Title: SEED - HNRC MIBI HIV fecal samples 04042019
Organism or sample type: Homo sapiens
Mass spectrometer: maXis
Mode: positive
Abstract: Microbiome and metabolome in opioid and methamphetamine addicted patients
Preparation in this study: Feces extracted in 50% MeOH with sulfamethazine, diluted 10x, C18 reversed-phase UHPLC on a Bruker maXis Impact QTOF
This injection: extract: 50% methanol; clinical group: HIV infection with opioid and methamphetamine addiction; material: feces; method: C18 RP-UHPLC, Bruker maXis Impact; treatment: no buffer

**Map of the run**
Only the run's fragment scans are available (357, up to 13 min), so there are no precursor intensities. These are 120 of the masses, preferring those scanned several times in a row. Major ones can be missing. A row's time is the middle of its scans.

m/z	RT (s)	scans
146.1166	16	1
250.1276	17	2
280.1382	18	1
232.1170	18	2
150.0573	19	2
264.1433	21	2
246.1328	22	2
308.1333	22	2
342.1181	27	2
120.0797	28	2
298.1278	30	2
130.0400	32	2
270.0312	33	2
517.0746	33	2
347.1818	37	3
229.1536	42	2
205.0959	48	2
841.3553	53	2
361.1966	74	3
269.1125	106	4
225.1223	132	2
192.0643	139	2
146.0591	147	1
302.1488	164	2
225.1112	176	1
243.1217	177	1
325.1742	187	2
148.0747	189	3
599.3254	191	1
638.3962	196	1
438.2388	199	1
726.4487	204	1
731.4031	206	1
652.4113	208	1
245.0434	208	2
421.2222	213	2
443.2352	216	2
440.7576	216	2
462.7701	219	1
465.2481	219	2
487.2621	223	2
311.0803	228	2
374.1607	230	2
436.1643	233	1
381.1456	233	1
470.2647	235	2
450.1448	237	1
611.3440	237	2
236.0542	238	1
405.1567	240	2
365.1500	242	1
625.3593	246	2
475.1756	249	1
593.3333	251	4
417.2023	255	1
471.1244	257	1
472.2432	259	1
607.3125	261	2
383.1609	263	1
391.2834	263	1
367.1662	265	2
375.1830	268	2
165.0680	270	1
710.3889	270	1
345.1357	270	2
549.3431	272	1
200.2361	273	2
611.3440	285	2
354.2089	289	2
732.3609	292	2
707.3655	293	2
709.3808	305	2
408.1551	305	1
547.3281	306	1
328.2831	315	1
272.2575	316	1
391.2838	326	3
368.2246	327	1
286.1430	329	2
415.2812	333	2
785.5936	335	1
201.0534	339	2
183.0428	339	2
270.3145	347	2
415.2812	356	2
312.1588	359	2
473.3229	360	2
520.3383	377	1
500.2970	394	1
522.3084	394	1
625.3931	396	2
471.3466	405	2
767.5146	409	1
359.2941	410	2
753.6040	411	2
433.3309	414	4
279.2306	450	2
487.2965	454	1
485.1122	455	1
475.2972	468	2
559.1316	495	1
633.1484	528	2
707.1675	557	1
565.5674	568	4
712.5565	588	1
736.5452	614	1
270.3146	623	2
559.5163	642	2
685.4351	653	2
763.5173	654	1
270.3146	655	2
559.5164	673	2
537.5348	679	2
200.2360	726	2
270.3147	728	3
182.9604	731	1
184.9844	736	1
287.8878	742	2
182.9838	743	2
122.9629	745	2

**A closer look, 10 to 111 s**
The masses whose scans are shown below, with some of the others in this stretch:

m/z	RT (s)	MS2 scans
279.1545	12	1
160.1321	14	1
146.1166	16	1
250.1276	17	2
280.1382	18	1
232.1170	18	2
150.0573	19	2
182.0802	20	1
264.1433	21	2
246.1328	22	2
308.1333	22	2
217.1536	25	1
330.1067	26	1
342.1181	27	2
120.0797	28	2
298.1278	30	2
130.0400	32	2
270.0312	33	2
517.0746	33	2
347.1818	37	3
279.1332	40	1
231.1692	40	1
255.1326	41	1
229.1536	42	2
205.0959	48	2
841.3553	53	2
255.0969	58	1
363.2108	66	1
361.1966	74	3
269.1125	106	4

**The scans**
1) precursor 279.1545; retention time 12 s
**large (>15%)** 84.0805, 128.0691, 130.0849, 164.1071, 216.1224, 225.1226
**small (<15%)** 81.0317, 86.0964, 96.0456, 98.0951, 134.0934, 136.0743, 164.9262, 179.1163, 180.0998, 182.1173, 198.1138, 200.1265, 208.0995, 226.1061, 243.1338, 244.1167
Likely formula C11H22N2O6 ([M+H]+, ion C11H23N2O6+). Class: Carboxylic acids and derivatives.
Possible structures for C11H22N2O6 [M+H]+ (probability):
NC(CCCCNCC(=O)C(O)C(O)CO)C(=O)O (0.40)
NC(CCCCNCC1(O)OCC(O)C1O)C(=O)O (0.23)
none of these (0.37)
Annotated peaks:
244.1167 = C11H18NO5+
226.1061 = C11H16NO4+
225.1226 = C11H17N2O3+
216.1224 = C10H18NO4+
200.1265 = C10H18NO3+
180.0998 = C10H14NO2+
179.1163 = C10H15N2O+
136.0743 = C8H10NO+
130.0849 = C6H12NO2+
128.0691 = C6H10NO2+
98.0951 = C6H12N+
86.0964 = C5H12N+
84.0805 = C5H10N+

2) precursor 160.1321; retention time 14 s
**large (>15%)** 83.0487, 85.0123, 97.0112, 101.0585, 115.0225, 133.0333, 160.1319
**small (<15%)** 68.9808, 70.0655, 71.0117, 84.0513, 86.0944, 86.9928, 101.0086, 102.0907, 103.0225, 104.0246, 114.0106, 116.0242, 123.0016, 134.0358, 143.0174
The ion is C8H18NO2+.

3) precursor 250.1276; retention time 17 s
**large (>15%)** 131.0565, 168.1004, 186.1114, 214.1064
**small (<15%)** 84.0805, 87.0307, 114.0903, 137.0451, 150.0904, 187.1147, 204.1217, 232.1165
Likely formula C10H19NO6 ([M+H]+, ion C10H20NO6+).
Possible structures for C10H19NO6 [M+H]+ (probability):
CC(C)C(NCC(=O)C(O)C(O)CO)C(=O)O (0.30)
O=C(O)CCCCNCC1(O)OCC(O)C1O (0.08)
none of these (0.62)
Annotated peaks:
232.1165 = C10H18NO5+
214.1064 = C10H16NO4+
204.1217 = C9H18NO4+
186.1114 = C9H16NO3+
168.1004 = C9H14NO2+
150.0904 = C9H12NO+
114.0903 = C6H12NO+
84.0805 = C5H10N+

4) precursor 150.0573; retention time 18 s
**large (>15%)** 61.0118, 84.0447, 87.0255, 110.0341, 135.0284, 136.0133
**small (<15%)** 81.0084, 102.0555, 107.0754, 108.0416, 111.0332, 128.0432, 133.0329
Ion formula probably C5H12NO2S+. Much of the strong signal is not assigned to this ion.

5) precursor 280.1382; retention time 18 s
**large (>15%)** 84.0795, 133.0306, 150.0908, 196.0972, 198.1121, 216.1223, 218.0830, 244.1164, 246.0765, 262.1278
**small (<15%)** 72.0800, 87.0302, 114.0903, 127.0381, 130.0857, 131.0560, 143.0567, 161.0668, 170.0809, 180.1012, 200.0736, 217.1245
Likely formula C11H21NO7 ([M+H]+, ion C11H22NO7+).
Possible structures for C11H21NO7 [M+H]+ (probability):
CC(C)C(NCC(=O)C(O)C(O)C(O)CO)C(=O)O (0.22)
N-(1-Deoxy-1-fructosyl)valine, CC(C)C(NCC1(O)OC(CO)C(O)C1O)C(=O)O (0.20)
N-(1-deoxy-fructopyranos-1-yl)-valine betaine, CC(C)C(NCC1(O)OCC(O)C(O)C1O)C(=O)O (0.19)
CC(C)C(NC(C=O)C(O)C(O)C(O)CO)C(=O)O (0.08)
none of these (0.31)
Annotated peaks:
262.1278 = C11H20NO6+
244.1164 = C11H18NO5+
216.1223 = C10H18NO4+
198.1121 = C10H16NO3+
180.1012 = C10H14NO2+
150.0908 = C9H12NO+
130.0857 = C6H12NO2+
127.0381 = C6H7O3+
114.0903 = C6H12NO+
84.0795 = C5H10N+
72.0800 = C4H10N+

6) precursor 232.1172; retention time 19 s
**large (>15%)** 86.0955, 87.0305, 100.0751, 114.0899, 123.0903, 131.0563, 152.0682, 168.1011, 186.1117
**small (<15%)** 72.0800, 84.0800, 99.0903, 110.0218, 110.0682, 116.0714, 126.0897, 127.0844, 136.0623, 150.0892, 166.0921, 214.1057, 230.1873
Appears at about the same time as scan 3, and the two masses fit one molecule, C10H19NO6, as [M+H]+ there and [M+H-H2O]+ here. The ion is then C10H18NO5+.
Annotated peaks:
214.1057 = C10H16NO4+
186.1117 = C9H16NO3+
168.1011 = C9H14NO2+
150.0892 = C9H12NO+
126.0897 = C7H12NO+
114.0899 = C6H12NO+
110.0218 = C5H4NO2+
100.0751 = C5H10NO+
86.0955 = C5H12N+
84.0800 = C5H10N+
72.0800 = C4H10N+

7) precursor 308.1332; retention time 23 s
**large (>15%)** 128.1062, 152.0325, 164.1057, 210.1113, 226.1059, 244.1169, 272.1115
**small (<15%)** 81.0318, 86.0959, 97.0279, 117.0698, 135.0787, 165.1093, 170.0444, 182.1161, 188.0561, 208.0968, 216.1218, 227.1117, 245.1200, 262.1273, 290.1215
Likely formula C12H21NO8 ([M+H]+, ion C12H22NO8+). Class: Carboxylic acids and derivatives.
Possible structures for C12H21NO8 [M+H]+ (probability):
CC(C)CC(NC(=O)C1OC(O)C(O)C(O)C1O)C(=O)O (in silico) (0.17)
CC(C)CC(NC(=O)C(O)C(O)C(O)C(O)C=O)C(=O)O (in silico) (0.04)
none of these (0.79)
Annotated peaks:
290.1215 = C12H20NO7+
272.1115 = C12H18NO6+
262.1273 = C11H20NO6+
244.1169 = C11H18NO5+
226.1059 = C11H16NO4+
216.1218 = C10H18NO4+
210.1113 = C11H16NO3+
182.1161 = C10H16NO2+
164.1057 = C10H14NO+
152.0325 = C7H6NO3+
135.0787 = C9H11O+
128.1062 = C7H14NO+
117.0698 = C9H9+
97.0279 = C5H5O2+
86.0959 = C5H12N+

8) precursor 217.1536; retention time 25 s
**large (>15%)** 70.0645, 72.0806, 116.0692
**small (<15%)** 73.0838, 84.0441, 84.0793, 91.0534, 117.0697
Likely formula C10H20N2O3 ([M+H]+, ion C10H21N2O3+). Class: Carboxylic acids and derivatives.
Possible structures for C10H20N2O3 [M+H]+ (probability):
Valylvaline, CC(C)C(N)C(=O)NC(C(=O)O)C(C)C (0.16)
none of these (0.84)
Annotated peaks:
116.0692 = C5H10NO2+
91.0534 = C7H7+
84.0793 = C5H10N+
84.0441 = C4H6NO+
72.0806 = C4H10N+
70.0645 = C4H8N+

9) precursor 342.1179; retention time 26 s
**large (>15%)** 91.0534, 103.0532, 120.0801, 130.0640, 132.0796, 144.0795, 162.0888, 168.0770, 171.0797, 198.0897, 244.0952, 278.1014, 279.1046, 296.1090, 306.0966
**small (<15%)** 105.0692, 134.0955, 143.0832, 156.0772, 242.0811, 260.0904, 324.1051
Likely formula C15H19NO8 ([M+H]+, ion C15H20NO8+). Class: Carboxylic acids and derivatives.
Possible structures for C15H19NO8 [M+H]+ (probability):
O=C(O)C(Cc1ccccc1)NCC(=O)C(O)C(O)C(O)C(=O)O (0.13)
O=C(O)C(Cc1ccccc1)NC(=O)C1OC(O)C(O)C(O)C1O (in silico) (0.11)
none of these (0.76)
Annotated peaks:
324.1051 = C15H18NO7+
306.0966 = C15H16NO6+
296.1090 = C14H18NO6+
278.1014 = C14H16NO5+
260.0904 = C14H14NO4+
244.0952 = C14H14NO3+
198.0897 = C13H12NO+
171.0797 = C12H11O+
168.0770 = C9H12O3+•
144.0795 = C10H10N+
134.0955 = C9H12N+
132.0796 = C9H10N+
130.0640 = C9H8N+
120.0801 = C8H10N+
105.0692 = C8H9+
103.0532 = C8H7+
91.0534 = C7H7+

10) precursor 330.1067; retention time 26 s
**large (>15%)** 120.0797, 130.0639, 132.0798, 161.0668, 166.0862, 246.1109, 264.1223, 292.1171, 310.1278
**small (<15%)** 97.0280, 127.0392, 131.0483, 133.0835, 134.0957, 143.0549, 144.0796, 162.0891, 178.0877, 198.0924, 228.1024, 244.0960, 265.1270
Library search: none. Formula: undetermined. Fragments with one fitting formula: 144.0796 C10H10N+, 134.0957 C9H12N+, 132.0798 C9H10N+, 130.0639 C9H8N+, 120.0797 C8H10N+, 97.0280 C5H5O2+. Commonly read as 130.0639 (indole methylene), 120.0797 (phenylalanine immonium), though other structures fit.

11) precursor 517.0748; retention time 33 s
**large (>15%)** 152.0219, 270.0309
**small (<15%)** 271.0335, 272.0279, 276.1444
Ion formula probably C16H20F2N6NaO6S2+. Class: Nucleoside and nucleotide analogues.

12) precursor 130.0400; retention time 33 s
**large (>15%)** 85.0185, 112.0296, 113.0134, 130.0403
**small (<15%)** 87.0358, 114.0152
Likely 5-Fluorocytosine, Nc1[nH]c(=O)ncc1F (C4H4FN3O, [M+H]+). Class: Diazines.
Possible structures for C4H4FN3O [M+H]+ (probability):
5-Fluorocytosine, Nc1[nH]c(=O)ncc1F (0.74)
none of these (0.26)
Annotated peaks:
130.0403 = C4H5FN3O+ (precursor)
113.0134 = C4H2FN2O+
112.0296 = C4H3FN3+
85.0185 = C3H2FN2+

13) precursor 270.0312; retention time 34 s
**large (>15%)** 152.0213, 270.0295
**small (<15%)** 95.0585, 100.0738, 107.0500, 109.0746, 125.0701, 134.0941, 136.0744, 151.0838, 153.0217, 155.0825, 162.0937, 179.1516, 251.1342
[M+Na]+ of C8H10FN3O3S; best candidate, uncertain: Emtricitabine, Nc1nc(=O)n(C2CSC(CO)O2)cc1F.
Possible structures for C8H10FN3O3S [M+Na]+ (probability):
Emtricitabine, Nc1nc(=O)n(C2CSC(CO)O2)cc1F (0.55)
Nc1nc(=O)n(C2(CO)OCCS2)cc1F (0.08)
none of these (0.37)
Annotated peaks:
270.0295 = C8H10FN3NaO3S+ (precursor)
136.0744 = C8H10NO+
109.0746 = C6H9N2+
107.0500 = C4H8FO2+

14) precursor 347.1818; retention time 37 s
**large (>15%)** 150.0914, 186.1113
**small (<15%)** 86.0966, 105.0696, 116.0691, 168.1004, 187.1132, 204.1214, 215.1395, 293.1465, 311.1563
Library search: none. Formula: undetermined. Fragments with one fitting formula: 116.0691 C5H10NO2+, 105.0696 C8H9+.

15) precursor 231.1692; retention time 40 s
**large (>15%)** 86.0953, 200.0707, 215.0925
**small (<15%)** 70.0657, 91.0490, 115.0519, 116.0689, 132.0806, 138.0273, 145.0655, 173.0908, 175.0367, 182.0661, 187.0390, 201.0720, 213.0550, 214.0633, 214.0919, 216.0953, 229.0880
The ion is C11H23N2O3+. This scan alone may not settle the call. Much of the strong signal is not assigned to this ion.

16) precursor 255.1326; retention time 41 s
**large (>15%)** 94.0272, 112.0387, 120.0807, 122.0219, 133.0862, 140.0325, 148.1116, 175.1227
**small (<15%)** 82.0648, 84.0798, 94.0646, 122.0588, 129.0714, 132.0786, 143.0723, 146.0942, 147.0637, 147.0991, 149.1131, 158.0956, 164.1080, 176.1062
Tentatively pyrraline, NC(CCCCn1c(C=O)ccc1CO)C(=O)O or a related isomer (C12H18N2O4, [M+H]+). This scan alone may not settle the call.
Possible structures for C12H18N2O4 [M+H]+ (probability):
pyrraline, NC(CCCCn1c(C=O)ccc1CO)C(=O)O (0.28)
none of these (0.72)
Annotated peaks:
176.1062 = C11H14NO+
158.0956 = C11H12N+
148.1116 = C10H14N+
147.0637 = C6H11O4+
140.0325 = C6H6NO3+
122.0588 = C7H8NO+
122.0219 = C6H4NO2+
120.0807 = C8H10N+
112.0387 = C5H6NO2+
94.0646 = C6H8N+
94.0272 = C5H4NO+
84.0798 = C5H10N+
82.0648 = C5H8N+

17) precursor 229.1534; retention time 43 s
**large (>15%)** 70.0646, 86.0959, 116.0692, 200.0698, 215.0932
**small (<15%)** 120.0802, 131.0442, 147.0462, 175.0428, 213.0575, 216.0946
The ion is C11H21N2O3+. This scan alone may not settle the call. Much of the strong signal is not assigned to this ion.

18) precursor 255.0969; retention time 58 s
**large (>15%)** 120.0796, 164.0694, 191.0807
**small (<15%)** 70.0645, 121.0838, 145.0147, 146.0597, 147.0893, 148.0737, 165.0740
The ion is C11H15N2O5+.
Annotated peaks:
191.0807 = C10H11N2O2+
164.0694 = C9H10NO2+
148.0737 = C9H10NO+
146.0597 = C9H8NO+
120.0796 = C8H10N+
70.0645 = C4H8N+

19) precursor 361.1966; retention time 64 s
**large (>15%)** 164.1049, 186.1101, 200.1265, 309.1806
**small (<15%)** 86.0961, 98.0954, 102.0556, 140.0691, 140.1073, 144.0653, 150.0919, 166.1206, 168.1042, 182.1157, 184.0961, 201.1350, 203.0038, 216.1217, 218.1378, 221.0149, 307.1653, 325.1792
The ion is C16H29N2O7+.
Annotated peaks:
218.1378 = C10H20NO4+
216.1217 = C10H18NO4+
200.1265 = C10H18NO3+
186.1101 = C9H16NO3+
184.0961 = C9H14NO3+
182.1157 = C10H16NO2+
166.1206 = C10H16NO+
164.1049 = C10H14NO+
144.0653 = C6H10NO3+
140.0691 = C7H10NO2+
98.0954 = C6H12N+
86.0961 = C5H12N+

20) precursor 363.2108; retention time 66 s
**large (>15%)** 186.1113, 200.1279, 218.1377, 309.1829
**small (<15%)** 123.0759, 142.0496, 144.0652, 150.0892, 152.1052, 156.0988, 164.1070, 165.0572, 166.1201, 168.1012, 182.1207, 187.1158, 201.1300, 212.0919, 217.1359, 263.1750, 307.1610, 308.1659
Ion formula probably C16H31N2O7+. This scan alone may not settle the call.

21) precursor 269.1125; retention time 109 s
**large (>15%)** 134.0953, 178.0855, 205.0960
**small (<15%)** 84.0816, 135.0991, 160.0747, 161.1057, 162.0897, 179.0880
Likely formula C12H16N2O5 ([M+H]+, ion C12H17N2O5+). Class: Carboxylic acids and derivatives.
Possible structures for C12H16N2O5 [M+H]+ (probability):
NC(CCCCn1c(C=O)ccc1C(=O)O)C(=O)O (in silico) (0.19)
none of these (0.81)
Annotated peaks:
205.0960 = C11H13N2O2+
178.0855 = C10H12NO2+
162.0897 = C10H12NO+
161.1057 = C10H13N2+
160.0747 = C10H10NO+
134.0953 = C9H12N+

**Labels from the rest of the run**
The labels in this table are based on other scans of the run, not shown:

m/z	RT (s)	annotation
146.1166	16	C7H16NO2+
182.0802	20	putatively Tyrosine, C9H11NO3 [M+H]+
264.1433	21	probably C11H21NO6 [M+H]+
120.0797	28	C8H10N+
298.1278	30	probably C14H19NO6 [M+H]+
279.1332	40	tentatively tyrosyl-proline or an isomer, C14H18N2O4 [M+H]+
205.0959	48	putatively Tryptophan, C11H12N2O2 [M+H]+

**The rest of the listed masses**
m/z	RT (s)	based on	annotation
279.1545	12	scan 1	probably C11H22N2O6 [M+H]+
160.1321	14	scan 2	probably C8H18NO2+
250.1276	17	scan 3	probably C10H19NO6 [M+H]+
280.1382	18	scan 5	probably C11H21NO7 [M+H]+
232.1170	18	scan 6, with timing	probably [M+H-H2O]+ of the molecule that gives 250.1276 (C10H19NO6)
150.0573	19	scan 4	tentatively C5H12NO2S+ (the spectrum may be mixed)
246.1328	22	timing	probably [M+H-H2O]+ of the molecule that gives 264.1433 (C11H21NO6)
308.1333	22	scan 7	probably C12H21NO8 [M+H]+
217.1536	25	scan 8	probably C10H20N2O3 [M+H]+
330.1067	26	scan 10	not assigned
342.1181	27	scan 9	probably C15H19NO8 [M+H]+
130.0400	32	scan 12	likely 5-Fluorocytosine, C4H4FN3O [M+H]+
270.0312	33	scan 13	tentatively Emtricitabine, C8H10FN3O3S [M+Na]+
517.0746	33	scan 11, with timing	probably [2M+Na]+ of the molecule that gives 270.0312 (tentatively Emtricitabine)
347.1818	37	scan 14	not assigned
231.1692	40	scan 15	probably C11H23N2O3+ (the spectrum may be mixed)
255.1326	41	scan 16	tentatively pyrraline or an isomer, C12H18N2O4 [M+H]+
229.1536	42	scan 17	probably C11H21N2O3+ (the spectrum may be mixed)
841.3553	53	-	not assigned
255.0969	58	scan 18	C11H15N2O5+
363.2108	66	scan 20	tentatively C16H31N2O7+
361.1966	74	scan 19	C16H29N2O7+
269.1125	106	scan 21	probably C12H16N2O5 [M+H]+

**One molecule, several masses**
- At 17 s, 2 masses probably come from one molecule, C10H19NO6: 250.1276 [M+H]+ and 232.1170 [M+H-H2O]+.
- At 21 s, 2 masses probably come from one molecule, C11H21NO6: 264.1433 [M+H]+ and 246.1328 [M+H-H2O]+.
- At 33 s, 2 masses probably come from one molecule, tentatively Emtricitabine (C8H10FN3O3S): 270.0312 [M+Na]+ and 517.0746 [2M+Na]+.